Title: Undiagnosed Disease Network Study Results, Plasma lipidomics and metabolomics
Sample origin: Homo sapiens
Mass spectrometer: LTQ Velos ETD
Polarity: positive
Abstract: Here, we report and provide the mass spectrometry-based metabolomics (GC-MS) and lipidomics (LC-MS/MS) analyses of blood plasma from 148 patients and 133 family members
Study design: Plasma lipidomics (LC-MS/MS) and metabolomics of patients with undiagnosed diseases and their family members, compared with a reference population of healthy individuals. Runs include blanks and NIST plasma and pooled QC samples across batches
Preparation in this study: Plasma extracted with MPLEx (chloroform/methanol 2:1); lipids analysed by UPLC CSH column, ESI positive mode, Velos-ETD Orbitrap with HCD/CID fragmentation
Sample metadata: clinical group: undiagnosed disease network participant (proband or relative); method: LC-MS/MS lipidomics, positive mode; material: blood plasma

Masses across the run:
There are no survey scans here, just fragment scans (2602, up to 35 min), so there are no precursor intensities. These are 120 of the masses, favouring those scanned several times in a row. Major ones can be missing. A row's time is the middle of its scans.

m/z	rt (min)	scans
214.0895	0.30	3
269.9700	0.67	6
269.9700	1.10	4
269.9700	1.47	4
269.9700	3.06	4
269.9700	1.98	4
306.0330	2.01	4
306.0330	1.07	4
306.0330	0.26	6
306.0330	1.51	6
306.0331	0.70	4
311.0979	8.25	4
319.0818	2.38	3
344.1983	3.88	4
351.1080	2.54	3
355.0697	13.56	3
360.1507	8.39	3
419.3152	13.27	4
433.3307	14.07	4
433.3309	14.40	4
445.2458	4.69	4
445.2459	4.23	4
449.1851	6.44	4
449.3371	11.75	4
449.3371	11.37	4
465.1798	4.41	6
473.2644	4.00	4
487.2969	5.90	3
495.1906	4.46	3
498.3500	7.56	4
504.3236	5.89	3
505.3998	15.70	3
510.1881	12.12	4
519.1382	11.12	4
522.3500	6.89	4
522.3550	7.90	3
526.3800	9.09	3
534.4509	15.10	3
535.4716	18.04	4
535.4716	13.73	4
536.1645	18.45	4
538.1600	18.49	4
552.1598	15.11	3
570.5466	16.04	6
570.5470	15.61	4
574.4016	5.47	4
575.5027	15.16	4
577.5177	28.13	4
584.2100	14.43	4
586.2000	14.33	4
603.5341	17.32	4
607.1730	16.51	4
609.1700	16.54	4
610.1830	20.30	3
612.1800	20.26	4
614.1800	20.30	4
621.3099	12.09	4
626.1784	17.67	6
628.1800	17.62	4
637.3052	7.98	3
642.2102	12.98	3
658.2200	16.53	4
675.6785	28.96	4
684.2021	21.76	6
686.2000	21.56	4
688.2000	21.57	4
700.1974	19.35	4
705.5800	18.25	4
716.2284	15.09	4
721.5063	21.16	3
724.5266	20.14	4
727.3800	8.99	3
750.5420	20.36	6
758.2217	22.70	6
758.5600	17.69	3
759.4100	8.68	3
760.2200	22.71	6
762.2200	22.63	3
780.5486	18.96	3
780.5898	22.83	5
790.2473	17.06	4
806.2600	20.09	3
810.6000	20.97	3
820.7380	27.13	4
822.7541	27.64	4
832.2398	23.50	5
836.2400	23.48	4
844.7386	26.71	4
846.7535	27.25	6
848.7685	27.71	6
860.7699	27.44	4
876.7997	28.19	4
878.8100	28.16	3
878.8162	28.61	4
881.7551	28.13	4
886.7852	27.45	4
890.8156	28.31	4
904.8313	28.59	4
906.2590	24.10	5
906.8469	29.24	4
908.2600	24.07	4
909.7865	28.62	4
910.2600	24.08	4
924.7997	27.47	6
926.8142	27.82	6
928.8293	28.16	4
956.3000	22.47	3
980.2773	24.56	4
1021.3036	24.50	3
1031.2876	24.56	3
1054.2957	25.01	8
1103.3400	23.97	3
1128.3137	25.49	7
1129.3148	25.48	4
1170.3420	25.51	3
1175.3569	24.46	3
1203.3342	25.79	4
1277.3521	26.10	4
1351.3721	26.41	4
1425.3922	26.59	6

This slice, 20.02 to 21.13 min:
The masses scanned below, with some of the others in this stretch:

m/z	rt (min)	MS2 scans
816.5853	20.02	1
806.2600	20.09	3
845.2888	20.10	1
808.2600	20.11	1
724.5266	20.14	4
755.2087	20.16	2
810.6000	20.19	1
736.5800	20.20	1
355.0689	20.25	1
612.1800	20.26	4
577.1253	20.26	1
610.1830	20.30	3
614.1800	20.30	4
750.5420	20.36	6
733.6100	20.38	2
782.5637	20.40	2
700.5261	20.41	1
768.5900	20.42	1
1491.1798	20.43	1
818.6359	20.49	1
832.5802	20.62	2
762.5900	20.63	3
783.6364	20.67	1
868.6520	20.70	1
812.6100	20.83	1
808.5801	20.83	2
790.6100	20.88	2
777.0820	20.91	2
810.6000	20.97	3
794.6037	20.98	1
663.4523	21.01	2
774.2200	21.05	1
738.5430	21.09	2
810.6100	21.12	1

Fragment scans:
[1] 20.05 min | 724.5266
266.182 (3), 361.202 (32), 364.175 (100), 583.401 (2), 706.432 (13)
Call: Ion formula probably C41H75NO7P+.

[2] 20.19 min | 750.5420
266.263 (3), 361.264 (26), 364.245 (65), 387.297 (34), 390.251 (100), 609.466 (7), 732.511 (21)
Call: Ion formula probably C43H77NO7P+.

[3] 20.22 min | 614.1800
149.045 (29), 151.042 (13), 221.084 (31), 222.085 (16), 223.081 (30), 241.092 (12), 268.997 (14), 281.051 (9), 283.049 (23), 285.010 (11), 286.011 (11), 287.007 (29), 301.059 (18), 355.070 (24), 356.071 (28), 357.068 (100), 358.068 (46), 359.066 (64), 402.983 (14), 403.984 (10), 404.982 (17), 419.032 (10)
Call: Low-mass fragments fit 149.045 C5H9O5+.

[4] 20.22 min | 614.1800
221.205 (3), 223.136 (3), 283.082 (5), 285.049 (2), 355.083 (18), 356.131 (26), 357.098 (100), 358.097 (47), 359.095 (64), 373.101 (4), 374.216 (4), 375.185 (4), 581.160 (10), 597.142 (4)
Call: Ranked ion formulas (unconfirmed): C29H32N3O10S+ 0.12.

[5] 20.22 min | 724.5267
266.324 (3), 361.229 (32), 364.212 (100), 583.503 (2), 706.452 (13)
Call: Ion formula probably C41H75NO7P+.

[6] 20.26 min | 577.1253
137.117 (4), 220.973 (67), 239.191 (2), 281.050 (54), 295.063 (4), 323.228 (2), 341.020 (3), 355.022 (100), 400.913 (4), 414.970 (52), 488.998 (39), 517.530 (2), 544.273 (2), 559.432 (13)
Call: Likely siloxane background ion. A better scan would help confirm this. (p = 0.93)

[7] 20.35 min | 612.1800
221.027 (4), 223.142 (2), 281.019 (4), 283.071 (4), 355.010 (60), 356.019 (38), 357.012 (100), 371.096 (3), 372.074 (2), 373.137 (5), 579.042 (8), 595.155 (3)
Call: Likely siloxane background ion. A better scan would help confirm this. (p = 0.81)

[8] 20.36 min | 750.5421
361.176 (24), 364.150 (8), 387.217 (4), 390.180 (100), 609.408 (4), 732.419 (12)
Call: Ion formula probably C43H77NO7P+. A better scan would help confirm this. (p = 0.72).
Peak assignments:
- 361.176 C17H30O6P+
- 390.180 C18H31O7P+•

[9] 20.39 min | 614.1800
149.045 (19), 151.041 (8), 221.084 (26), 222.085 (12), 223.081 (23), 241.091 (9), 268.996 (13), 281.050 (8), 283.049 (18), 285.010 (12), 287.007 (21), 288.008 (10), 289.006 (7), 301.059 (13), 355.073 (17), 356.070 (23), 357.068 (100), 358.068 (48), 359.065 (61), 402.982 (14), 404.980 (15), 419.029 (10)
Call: Ranked ion formulas (unconfirmed): C29H32N3O10S+ 0.09.

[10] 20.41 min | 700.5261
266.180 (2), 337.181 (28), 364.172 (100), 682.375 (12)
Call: Ion formula probably C39H75NO7P+. A better scan would help confirm this.

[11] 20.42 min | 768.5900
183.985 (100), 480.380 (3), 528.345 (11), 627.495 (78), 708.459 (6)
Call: Ion formula probably C44H83NO7P+. Some main peaks are unassigned, so the spectrum may be mixed.

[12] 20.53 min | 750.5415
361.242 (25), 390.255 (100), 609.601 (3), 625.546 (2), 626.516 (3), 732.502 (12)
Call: Composition C43H77NO7P+; not identified further. (p = 0.92). Likely class: Glycerophospholipids. A better scan would help confirm this.
Peak assignments:
- 361.242 C25H31NO+•

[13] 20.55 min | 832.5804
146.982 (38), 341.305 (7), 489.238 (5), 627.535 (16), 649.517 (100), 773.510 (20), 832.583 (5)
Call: A weak lead: PC 38:4, C46H84NO8P, [M+Na]+. (p = 0.50).
Peak assignments:
- 146.982 C2H5NaO4P+
- 341.305 C21H41O3+
- 489.238 C25H39NaO6P+
- 627.535 C41H71O4+
- 773.510 C43H75NaO8P+ loss of C3H9N
- 832.583 C46H84NNaO8P+ precursor

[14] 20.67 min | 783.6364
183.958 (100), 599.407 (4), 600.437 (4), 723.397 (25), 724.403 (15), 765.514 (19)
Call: Ion formula probably C45H88N2O6P+. A better scan would help confirm this. Some main peaks are unassigned, so the spectrum may be mixed.

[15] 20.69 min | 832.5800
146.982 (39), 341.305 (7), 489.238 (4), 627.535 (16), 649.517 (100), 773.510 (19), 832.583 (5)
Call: A weak lead: PC 38:4, C46H84NO8P, [M+Na]+. (p = 0.50).
Peak assignments:
- 146.982 C2H5NaO4P+
- 341.305 C21H41O3+
- 489.238 C25H39NaO6P+
- 627.535 C41H71O4+
- 773.510 C43H75NaO8P+ loss of C3H9N
- 832.583 C46H84NNaO8P+ precursor

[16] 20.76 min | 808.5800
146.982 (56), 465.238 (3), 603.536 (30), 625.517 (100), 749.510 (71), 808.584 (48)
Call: Ion formula probably C44H84NNaO8P+. (p = 0.64). Likely class: Glycerophospholipids.
Peak assignments:
- 146.982 C2H5NaO4P+
- 603.536 C39H71O4+
- 749.510 C41H75NaO8P+ loss of C3H9N
- 808.584 C44H84NNaO8P+ precursor

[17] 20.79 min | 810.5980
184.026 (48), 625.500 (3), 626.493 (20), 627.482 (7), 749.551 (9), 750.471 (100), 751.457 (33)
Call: Ion formula probably C46H85NO8P+. Some main peaks are unassigned, so the spectrum may be mixed.

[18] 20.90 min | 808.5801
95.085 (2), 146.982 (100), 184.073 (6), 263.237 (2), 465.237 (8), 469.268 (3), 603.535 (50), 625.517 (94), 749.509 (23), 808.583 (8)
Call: Ion C44H84NNaO8P+, likely [M+Na]+ of C44H84NO8P; structure open. (p = 0.70). Likely class: Glycerophospholipids.
Peak assignments:
- 146.982 C2H5NaO4P+
- 465.237 C23H39NaO6P+
- 603.535 C39H71O4+
- 749.509 C41H75NaO8P+ loss of C3H9N
- 808.583 C44H84NNaO8P+ precursor

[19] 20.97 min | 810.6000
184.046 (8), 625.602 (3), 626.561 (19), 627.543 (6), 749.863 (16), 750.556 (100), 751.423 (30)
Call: Ion formula probably C46H85NO8P+. A better scan would help confirm this. (p = 0.83).
Peak assignments:
- 626.561 C42H74O3+•
- 750.556 C44H79O7P+•

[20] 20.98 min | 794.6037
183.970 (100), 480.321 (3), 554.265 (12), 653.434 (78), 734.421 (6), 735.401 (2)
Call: Ion formula probably C46H85NO7P+. A better scan would help confirm this. Some main peaks are unassigned, so the spectrum may be mixed.

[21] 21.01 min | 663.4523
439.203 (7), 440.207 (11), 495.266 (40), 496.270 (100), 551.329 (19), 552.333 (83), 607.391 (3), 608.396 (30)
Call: Likely Tris(2,4-di-tert-butylphenyl)phosphate, CC(C)(C)c1ccc(OP(=O)(Oc2ccc(C(C)(C)C)cc2C(C)(C)C)Oc2ccc(C(C)(C)C)cc2C(C)(C)C)c(C(C)(C)C)c1 (C42H63O4P, [M+H]+).

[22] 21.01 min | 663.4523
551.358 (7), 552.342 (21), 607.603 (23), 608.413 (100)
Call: Likely Tris(2,4-di-tert-butylphenyl)phosphate, CC(C)(C)c1ccc(OP(=O)(Oc2ccc(C(C)(C)C)cc2C(C)(C)C)Oc2ccc(C(C)(C)C)cc2C(C)(C)C)c(C(C)(C)C)c1 (C42H63O4P, [M+H]+). (p = 0.78). Likely class: Organic phosphoric acids and derivatives. A better scan would help confirm this.
Structure candidates for C42H63O4P [M+H]+, most likely first:
- Tris(2,4-di-tert-butylphenyl)phosphate, CC(C)(C)c1ccc(OP(=O)(Oc2ccc(C(C)(C)C)cc2C(C)(C)C)Oc2ccc(C(C)(C)C)cc2C(C)(C)C)c(C(C)(C)C)c1 78%
- something else 22%

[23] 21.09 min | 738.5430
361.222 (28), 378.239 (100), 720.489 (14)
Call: Ion formula probably C42H77NO7P+.

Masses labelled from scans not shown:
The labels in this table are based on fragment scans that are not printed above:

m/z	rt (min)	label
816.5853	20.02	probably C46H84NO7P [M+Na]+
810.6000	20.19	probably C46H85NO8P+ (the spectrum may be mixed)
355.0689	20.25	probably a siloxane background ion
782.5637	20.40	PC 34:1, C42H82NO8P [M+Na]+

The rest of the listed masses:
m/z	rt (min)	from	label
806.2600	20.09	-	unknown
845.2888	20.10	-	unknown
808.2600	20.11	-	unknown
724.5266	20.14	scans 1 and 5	tentatively C41H75NO7P+
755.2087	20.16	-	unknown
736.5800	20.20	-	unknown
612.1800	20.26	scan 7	probably a siloxane background ion
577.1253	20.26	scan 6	probably a siloxane background ion
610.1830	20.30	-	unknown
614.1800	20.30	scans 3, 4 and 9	unknown
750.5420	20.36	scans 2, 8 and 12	tentatively C43H77NO7P+
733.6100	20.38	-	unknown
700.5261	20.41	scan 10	tentatively C39H75NO7P+
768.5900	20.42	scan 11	tentatively C44H83NO7P+ (the spectrum may be mixed)
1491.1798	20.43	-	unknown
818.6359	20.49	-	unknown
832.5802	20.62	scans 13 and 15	tentatively PC 38:4, C46H84NO8P [M+Na]+
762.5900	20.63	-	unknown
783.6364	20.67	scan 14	tentatively C45H88N2O6P+ (the spectrum may be mixed)
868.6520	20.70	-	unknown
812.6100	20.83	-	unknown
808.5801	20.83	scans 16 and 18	probably C44H84NO8P [M+Na]+
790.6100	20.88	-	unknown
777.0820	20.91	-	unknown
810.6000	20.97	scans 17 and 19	tentatively C46H85NO8P+ (the spectrum may be mixed)
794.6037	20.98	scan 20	tentatively C46H85NO7P+ (the spectrum may be mixed)
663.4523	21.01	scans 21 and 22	likely Tris(2,4-di-tert-butylphenyl)phosphate, C42H63O4P [M+H]+, usually a lab contaminant
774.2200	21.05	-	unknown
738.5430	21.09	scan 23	tentatively C42H77NO7P+
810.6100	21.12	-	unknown